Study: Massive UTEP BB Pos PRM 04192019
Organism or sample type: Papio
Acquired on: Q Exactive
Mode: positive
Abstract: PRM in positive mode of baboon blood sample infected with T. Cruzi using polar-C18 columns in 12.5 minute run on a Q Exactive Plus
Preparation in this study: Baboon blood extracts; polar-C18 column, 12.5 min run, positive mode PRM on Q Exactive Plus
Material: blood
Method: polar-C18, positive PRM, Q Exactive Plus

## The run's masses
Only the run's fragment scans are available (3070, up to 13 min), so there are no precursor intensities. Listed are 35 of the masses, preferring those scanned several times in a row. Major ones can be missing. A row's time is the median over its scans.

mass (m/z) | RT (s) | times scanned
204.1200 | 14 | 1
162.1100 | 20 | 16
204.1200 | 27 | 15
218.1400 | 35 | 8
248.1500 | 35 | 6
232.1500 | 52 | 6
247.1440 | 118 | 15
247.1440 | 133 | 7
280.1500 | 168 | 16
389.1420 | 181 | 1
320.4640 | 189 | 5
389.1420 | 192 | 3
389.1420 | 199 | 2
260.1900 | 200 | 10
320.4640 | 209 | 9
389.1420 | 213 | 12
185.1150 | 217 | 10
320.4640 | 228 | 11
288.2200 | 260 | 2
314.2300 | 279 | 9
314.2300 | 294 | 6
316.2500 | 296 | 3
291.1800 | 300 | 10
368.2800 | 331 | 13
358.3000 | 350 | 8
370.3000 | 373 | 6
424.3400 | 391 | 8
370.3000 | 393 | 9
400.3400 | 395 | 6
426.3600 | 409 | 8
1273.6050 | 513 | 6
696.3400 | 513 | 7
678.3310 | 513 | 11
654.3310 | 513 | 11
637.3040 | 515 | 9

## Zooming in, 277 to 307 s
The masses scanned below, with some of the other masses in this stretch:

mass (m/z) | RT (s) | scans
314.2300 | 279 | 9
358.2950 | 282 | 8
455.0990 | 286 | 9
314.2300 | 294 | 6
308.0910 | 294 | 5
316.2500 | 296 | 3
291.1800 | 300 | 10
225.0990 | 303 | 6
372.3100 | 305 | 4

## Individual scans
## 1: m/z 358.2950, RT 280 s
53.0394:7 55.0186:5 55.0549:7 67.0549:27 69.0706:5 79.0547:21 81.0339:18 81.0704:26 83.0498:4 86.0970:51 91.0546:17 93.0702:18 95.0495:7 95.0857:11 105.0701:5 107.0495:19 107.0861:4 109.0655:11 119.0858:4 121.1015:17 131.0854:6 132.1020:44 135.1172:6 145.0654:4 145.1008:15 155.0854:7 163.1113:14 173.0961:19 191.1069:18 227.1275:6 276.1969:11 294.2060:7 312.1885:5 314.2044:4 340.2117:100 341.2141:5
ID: Best ion formula, uncertain: C20H40NO4+. This scan alone may not settle the call. Confidence 0.84.
Assigned peaks: 53.0394 = C4H5+; 55.0186 = C3H3O+; 55.0549 = C4H7+; 67.0549 = C5H7+; 69.0706 = C5H9+; 79.0547 = C6H7+; 81.0339 = C5H5O+; 81.0704 = C6H9+; 83.0498 = C5H7O+; 86.0970 = C5H12N+; 91.0546 = C7H7+; 93.0702 = C7H9+; 95.0495 = C6H7O+; 95.0857 = C7H11+; 105.0701 = C8H9+; 107.0495 = C7H7O+; 109.0655 = C7H9O+; 119.0858 = C9H11+; 121.1015 = C9H13+; 131.0854 = C10H11+; 132.1020 = C6H14NO2+; 135.1172 = C10H15+; 145.1008 = C11H13+; 155.0854 = C12H11+; 163.1113 = C11H15O+; 173.0961 = C12H13O+; 191.1069 = C12H15O2+

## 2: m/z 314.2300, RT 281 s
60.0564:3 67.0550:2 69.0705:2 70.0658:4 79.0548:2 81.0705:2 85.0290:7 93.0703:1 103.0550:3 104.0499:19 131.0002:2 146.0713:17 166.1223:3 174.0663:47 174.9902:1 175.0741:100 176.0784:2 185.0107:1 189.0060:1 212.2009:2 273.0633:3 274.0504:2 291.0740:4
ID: Best ion formula, uncertain: C17H32NO4+. This scan alone may not settle the call. Some main peaks are unassigned, so the spectrum may be mixed.

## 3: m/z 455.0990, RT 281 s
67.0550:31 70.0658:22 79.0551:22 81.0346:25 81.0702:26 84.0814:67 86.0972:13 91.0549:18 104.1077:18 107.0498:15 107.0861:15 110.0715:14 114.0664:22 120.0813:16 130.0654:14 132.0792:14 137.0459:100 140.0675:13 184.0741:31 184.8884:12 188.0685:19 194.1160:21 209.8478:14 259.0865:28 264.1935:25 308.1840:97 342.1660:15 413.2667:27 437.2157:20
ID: By mass alone: 130.0654 C9H8N+, 120.0813 C8H10N+, 107.0861 C8H11+, 104.1077 C5H14NO+, 91.0549 C7H7+, 86.0972 C5H12N+, 84.0814 C5H10N+, 81.0702 C6H9+, 81.0346 C5H5O+, 79.0551 C6H7+, 70.0658 C4H8N+, 67.0550 C5H7+. No confident formula. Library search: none.

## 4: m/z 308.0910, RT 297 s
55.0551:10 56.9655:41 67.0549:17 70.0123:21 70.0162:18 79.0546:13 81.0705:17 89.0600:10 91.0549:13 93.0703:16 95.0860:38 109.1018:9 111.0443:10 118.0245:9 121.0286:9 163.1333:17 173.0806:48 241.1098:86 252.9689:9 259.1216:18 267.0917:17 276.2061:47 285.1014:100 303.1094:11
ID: By mass alone: 109.1018 C8H13+, 95.0860 C7H11+, 93.0703 C7H9+, 91.0549 C7H7+, 89.0600 C4H9O2+, 81.0705 C6H9+, 79.0546 C6H7+, 67.0549 C5H7+, 55.0551 C4H7+. No confident formula. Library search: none.

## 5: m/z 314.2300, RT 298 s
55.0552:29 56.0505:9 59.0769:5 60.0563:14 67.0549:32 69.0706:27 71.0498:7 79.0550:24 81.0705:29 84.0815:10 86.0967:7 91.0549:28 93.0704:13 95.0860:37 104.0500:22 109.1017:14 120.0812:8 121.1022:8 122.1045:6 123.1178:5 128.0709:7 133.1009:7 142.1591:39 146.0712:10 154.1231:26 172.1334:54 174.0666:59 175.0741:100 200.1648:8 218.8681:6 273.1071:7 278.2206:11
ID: Best ion formula, uncertain: C17H32NO4+. This scan alone may not settle the call. Confidence 0.67.
Assigned peaks: 55.0552 = C4H7+; 56.0505 = C3H6N+; 67.0549 = C5H7+; 69.0706 = C5H9+; 71.0498 = C4H7O+; 79.0550 = C6H7+; 81.0705 = C6H9+; 84.0815 = C5H10N+; 86.0967 = C5H12N+; 91.0549 = C7H7+; 93.0704 = C7H9+; 95.0860 = C7H11+; 104.0500 = C7H6N+; 109.1017 = C8H13+; 120.0812 = C8H10N+; 121.1022 = C9H13+ loss of C8H19NO4; 123.1178 = C9H15+ loss of C8H17NO4; 128.0709 = C6H10NO2+ loss of C11H22O2; 133.1009 = C10H13+; 142.1591 = C9H20N+ loss of C8H12O4; 154.1231 = C9H16NO+ loss of C8H16O3; 172.1334 = C9H18NO2+ loss of C8H14O2; 200.1648 = C11H22NO2+ loss of C6H10O2

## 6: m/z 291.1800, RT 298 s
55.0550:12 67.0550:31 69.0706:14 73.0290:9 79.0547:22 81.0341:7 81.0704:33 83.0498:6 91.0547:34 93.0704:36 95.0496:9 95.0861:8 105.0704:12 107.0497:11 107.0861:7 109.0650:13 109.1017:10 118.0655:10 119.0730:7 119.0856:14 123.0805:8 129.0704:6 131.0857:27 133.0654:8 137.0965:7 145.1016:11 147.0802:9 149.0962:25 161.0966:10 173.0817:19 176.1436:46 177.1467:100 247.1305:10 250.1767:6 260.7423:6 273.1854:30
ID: Ion C14H27O6+, likely [M+H]+ of C14H26O6; structure open. This scan alone may not settle the call. Confidence 0.83.
Assigned peaks: 55.0550 = C4H7+; 67.0550 = C5H7+; 69.0706 = C5H9+; 73.0290 = C3H5O2+; 79.0547 = C6H7+; 81.0341 = C5H5O+; 81.0704 = C6H9+; 83.0498 = C5H7O+; 91.0547 = C7H7+; 93.0704 = C7H9+; 95.0496 = C6H7O+; 95.0861 = C7H11+ loss of C7H16O6; 105.0704 = C8H9+; 107.0497 = C7H7O+; 107.0861 = C8H11+; 109.0650 = C7H9O+; 109.1017 = C8H13+ loss of C6H14O6; 119.0856 = C9H11+; 123.0805 = C8H11O+; 129.0704 = C10H9+; 131.0857 = C10H11+; 133.0654 = C9H9O+; 137.0965 = C9H13O+; 145.1016 = C11H13+; 147.0802 = C10H11O+; 149.0962 = C10H13O+; 161.0966 = C11H13O+; 173.0817 = C8H13O4+ loss of C6H14O2

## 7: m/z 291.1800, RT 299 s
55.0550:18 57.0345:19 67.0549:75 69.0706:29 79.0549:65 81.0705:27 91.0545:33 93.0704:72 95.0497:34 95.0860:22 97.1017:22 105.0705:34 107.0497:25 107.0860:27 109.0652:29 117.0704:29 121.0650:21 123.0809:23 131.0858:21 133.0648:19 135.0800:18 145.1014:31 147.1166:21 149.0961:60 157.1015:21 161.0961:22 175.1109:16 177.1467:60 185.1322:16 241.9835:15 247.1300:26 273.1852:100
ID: Ion C14H27O6+, likely [M+H]+ of C14H26O6; structure open. This scan alone may not settle the call. Confidence 0.89.
Assigned peaks: 55.0550 = C4H7+; 57.0345 = C3H5O+; 67.0549 = C5H7+; 69.0706 = C5H9+; 79.0549 = C6H7+; 81.0705 = C6H9+; 91.0545 = C7H7+; 93.0704 = C7H9+; 95.0497 = C6H7O+; 95.0860 = C7H11+ loss of C7H16O6; 97.1017 = C7H13+ loss of C7H14O6; 105.0705 = C8H9+; 107.0497 = C7H7O+; 107.0860 = C8H11+; 109.0652 = C7H9O+; 117.0704 = C9H9+; 121.0650 = C8H9O+; 123.0809 = C8H11O+; 131.0858 = C10H11+; 133.0648 = C9H9O+; 135.0800 = C9H11O+; 145.1014 = C11H13+; 147.1166 = C11H15+; 149.0961 = C10H13O+; 157.1015 = C12H13+; 161.0961 = C11H13O+; 175.1109 = C12H15O+
Structure candidates for C14H26O6 [M+H]+, most likely first: 0.38 6-[2-(2-butoxyethoxy)ethoxy]-6-oxohexanoic acid, CCCCOCCOCCOC(=O)CCCCC(=O)O; 0.62 something else

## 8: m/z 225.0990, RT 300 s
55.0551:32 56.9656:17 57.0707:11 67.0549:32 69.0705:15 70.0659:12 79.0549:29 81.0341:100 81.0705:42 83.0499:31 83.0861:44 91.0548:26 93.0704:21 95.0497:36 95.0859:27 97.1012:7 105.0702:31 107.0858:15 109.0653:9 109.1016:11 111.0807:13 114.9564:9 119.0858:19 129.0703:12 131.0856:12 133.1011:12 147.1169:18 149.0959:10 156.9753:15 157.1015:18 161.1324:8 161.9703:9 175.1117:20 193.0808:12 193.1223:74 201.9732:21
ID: By mass alone: 157.1015 C12H13+, 129.0703 C10H9+, 119.0858 C9H11+, 109.1016 C8H13+, 107.0858 C8H11+, 105.0702 C8H9+, 95.0859 C7H11+, 93.0704 C7H9+, 91.0548 C7H7+, 83.0861 C6H11+, 81.0705 C6H9+, 79.0549 C6H7+, 70.0659 C4H8N+, 69.0705 C5H9+, 67.0549 C5H7+, 57.0707 C4H9+, 55.0551 C4H7+. No confident formula. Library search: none.

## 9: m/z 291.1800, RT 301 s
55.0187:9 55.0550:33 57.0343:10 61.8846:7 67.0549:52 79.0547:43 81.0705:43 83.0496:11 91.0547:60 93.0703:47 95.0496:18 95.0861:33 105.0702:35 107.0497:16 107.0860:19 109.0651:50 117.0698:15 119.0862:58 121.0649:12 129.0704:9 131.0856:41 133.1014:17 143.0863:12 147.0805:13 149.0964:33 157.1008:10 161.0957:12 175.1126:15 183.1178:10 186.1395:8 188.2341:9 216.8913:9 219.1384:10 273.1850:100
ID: Best ion formula, uncertain: C14H27O6+. Confidence 0.58.
Assigned peaks: 55.0187 = C3H3O+; 55.0550 = C4H7+; 57.0343 = C3H5O+; 67.0549 = C5H7+; 79.0547 = C6H7+; 81.0705 = C6H9+; 83.0496 = C5H7O+; 91.0547 = C7H7+; 93.0703 = C7H9+; 95.0496 = C6H7O+; 95.0861 = C7H11+ loss of C7H16O6; 105.0702 = C8H9+; 107.0497 = C7H7O+; 107.0860 = C8H11+; 109.0651 = C7H9O+; 117.0698 = C9H9+; 119.0862 = C9H11+; 121.0649 = C8H9O+; 129.0704 = C10H9+; 131.0856 = C10H11+; 133.1014 = C10H13+; 143.0863 = C11H11+; 147.0805 = C10H11O+; 149.0964 = C10H13O+; 157.1008 = C12H13+; 161.0957 = C11H13O+; 175.1126 = C12H15O+; 219.1384 = C14H19O2+

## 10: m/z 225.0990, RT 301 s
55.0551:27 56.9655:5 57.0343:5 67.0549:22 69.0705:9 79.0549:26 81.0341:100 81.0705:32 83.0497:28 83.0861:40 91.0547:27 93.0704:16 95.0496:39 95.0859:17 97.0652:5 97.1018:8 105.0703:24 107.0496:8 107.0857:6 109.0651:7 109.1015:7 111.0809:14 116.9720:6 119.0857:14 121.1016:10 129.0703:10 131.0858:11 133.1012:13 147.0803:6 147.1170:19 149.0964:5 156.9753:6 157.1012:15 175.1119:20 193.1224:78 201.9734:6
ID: By mass alone: 131.0858 C10H11+, 129.0703 C10H9+, 121.1016 C9H13+, 119.0857 C9H11+, 109.1015 C8H13+, 107.0857 C8H11+, 105.0703 C8H9+, 95.0859 C7H11+, 93.0704 C7H9+, 91.0547 C7H7+, 83.0861 C6H11+, 81.0705 C6H9+, 79.0549 C6H7+, 69.0705 C5H9+, 67.0549 C5H7+, 55.0551 C4H7+. No confident formula. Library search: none.

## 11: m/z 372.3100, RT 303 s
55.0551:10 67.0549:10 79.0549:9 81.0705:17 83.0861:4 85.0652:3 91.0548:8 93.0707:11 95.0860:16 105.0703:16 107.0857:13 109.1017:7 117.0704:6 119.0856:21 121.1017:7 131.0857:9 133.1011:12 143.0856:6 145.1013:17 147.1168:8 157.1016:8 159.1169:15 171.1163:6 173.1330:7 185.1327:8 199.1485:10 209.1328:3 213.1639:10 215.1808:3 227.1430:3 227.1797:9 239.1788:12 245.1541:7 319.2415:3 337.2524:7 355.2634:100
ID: The ion is C21H42NO4+. This scan alone may not settle the call. Confidence 0.98.
Assigned peaks: 55.0551 = C4H7+; 67.0549 = C5H7+; 79.0549 = C6H7+; 81.0705 = C6H9+; 91.0548 = C7H7+; 93.0707 = C7H9+; 95.0860 = C7H11+; 105.0703 = C8H9+; 107.0857 = C8H11+; 109.1017 = C8H13+; 117.0704 = C9H9+; 119.0856 = C9H11+; 121.1017 = C9H13+; 131.0857 = C10H11+; 133.1011 = C10H13+; 143.0856 = C11H11+; 145.1013 = C11H13+; 147.1168 = C11H15+; 157.1016 = C12H13+; 159.1169 = C12H15+; 171.1163 = C13H15+; 173.1330 = C13H17+; 185.1327 = C14H17+; 199.1485 = C15H19+
Structure candidates for C21H38O4 [M+NH4]+, most likely first: 0.11 Rioprostil, CCCCC(C)(O)CC=CC1C(O)CC(=O)C1CCCCCCCO; 0.89 something else

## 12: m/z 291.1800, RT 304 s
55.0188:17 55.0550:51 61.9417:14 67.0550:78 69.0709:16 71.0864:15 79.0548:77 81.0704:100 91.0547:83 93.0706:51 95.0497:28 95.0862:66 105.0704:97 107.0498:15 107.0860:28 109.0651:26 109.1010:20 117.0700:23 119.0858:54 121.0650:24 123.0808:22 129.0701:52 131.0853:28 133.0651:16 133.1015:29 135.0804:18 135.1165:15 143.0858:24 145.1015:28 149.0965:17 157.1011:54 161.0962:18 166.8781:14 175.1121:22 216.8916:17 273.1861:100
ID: Best ion formula, uncertain: C14H27O6+. Confidence 0.58.
Assigned peaks: 55.0188 = C3H3O+; 55.0550 = C4H7+; 67.0550 = C5H7+; 69.0709 = C5H9+; 71.0864 = C5H11+; 79.0548 = C6H7+; 81.0704 = C6H9+; 91.0547 = C7H7+; 93.0706 = C7H9+; 95.0497 = C6H7O+; 95.0862 = C7H11+ loss of C7H16O6; 105.0704 = C8H9+; 107.0498 = C7H7O+; 107.0860 = C8H11+; 109.0651 = C7H9O+; 109.1010 = C8H13+ loss of C6H14O6; 117.0700 = C9H9+; 119.0858 = C9H11+; 121.0650 = C8H9O+; 123.0808 = C8H11O+; 129.0701 = C10H9+; 131.0853 = C10H11+; 133.0651 = C9H9O+; 133.1015 = C10H13+; 135.0804 = C9H11O+; 135.1165 = C10H15+; 143.0858 = C11H11+; 145.1015 = C11H13+; 149.0965 = C10H13O+; 157.1011 = C12H13+; 161.0962 = C11H13O+; 175.1121 = C12H15O+

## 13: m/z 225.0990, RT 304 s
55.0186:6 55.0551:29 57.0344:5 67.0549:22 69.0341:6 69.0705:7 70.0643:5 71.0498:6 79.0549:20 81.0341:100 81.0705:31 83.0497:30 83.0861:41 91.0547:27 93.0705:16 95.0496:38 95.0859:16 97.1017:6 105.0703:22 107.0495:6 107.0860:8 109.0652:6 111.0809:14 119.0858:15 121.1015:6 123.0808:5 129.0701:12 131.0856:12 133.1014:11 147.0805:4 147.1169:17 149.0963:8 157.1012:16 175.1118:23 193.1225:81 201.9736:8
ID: By mass alone: 133.1014 C10H13+, 129.0701 C10H9+, 121.1015 C9H13+, 119.0858 C9H11+, 107.0860 C8H11+, 105.0703 C8H9+, 95.0859 C7H11+, 93.0705 C7H9+, 91.0547 C7H7+, 83.0861 C6H11+, 81.0705 C6H9+, 79.0549 C6H7+, 70.0643 C4H8N+, 69.0705 C5H9+, 67.0549 C5H7+, 57.0344 C3H5O+, 55.0551 C4H7+, 55.0186 C3H3O+. No confident formula. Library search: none.

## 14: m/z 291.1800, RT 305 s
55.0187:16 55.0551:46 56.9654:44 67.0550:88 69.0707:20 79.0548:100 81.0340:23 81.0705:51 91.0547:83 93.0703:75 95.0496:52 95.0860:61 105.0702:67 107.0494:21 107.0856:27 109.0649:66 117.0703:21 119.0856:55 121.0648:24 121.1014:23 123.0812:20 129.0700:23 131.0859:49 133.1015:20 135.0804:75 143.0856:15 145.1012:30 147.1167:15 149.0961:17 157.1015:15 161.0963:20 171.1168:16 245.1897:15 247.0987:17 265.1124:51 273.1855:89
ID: Best ion formula, uncertain: C14H27O6+. Confidence 0.58.
Assigned peaks: 55.0187 = C3H3O+; 55.0551 = C4H7+; 67.0550 = C5H7+; 69.0707 = C5H9+; 79.0548 = C6H7+; 81.0340 = C5H5O+; 81.0705 = C6H9+; 91.0547 = C7H7+; 93.0703 = C7H9+; 95.0496 = C6H7O+; 95.0860 = C7H11+ loss of C7H16O6; 105.0702 = C8H9+; 107.0494 = C7H7O+; 107.0856 = C8H11+; 109.0649 = C7H9O+; 117.0703 = C9H9+; 119.0856 = C9H11+; 121.0648 = C8H9O+; 121.1014 = C9H13+; 123.0812 = C8H11O+; 129.0700 = C10H9+; 131.0859 = C10H11+; 133.1015 = C10H13+; 135.0804 = C9H11O+; 143.0856 = C11H11+; 145.1012 = C11H13+; 147.1167 = C11H15+; 149.0961 = C10H13O+; 157.1015 = C12H13+; 161.0963 = C11H13O+; 171.1168 = C13H15+

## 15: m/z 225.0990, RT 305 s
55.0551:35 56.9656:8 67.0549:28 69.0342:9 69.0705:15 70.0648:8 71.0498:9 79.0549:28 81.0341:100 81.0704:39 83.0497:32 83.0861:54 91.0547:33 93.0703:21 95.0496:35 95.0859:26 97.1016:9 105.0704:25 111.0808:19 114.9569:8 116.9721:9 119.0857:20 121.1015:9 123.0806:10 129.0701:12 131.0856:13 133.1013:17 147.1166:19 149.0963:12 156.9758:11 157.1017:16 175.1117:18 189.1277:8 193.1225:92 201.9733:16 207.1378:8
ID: By mass alone: 157.1017 C12H13+, 133.1013 C10H13+, 131.0856 C10H11+, 129.0701 C10H9+, 121.1015 C9H13+, 119.0857 C9H11+, 105.0704 C8H9+, 95.0859 C7H11+, 93.0703 C7H9+, 91.0547 C7H7+, 83.0861 C6H11+, 81.0704 C6H9+, 79.0549 C6H7+, 70.0648 C4H8N+, 69.0705 C5H9+, 67.0549 C5H7+, 55.0551 C4H7+. No confident formula. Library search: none.

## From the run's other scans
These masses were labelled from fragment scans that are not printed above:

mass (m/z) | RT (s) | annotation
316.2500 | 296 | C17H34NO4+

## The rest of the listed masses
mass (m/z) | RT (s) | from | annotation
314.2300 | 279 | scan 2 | tentatively C17H32NO4+ (the spectrum may be mixed)
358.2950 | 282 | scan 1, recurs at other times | tentatively C20H40NO4+ (perhaps background, or a peak's tail)
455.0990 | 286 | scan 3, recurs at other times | no label (perhaps background, or a peak's tail)
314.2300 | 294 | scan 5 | tentatively C17H32NO4+
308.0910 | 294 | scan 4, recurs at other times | no label (perhaps background, or a peak's tail)
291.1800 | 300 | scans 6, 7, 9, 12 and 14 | probably C14H26O6 [M+H]+
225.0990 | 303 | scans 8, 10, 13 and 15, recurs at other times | no label (perhaps background, or a peak's tail)
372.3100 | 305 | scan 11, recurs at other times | probably C21H42NO4+ (perhaps background, or a peak's tail)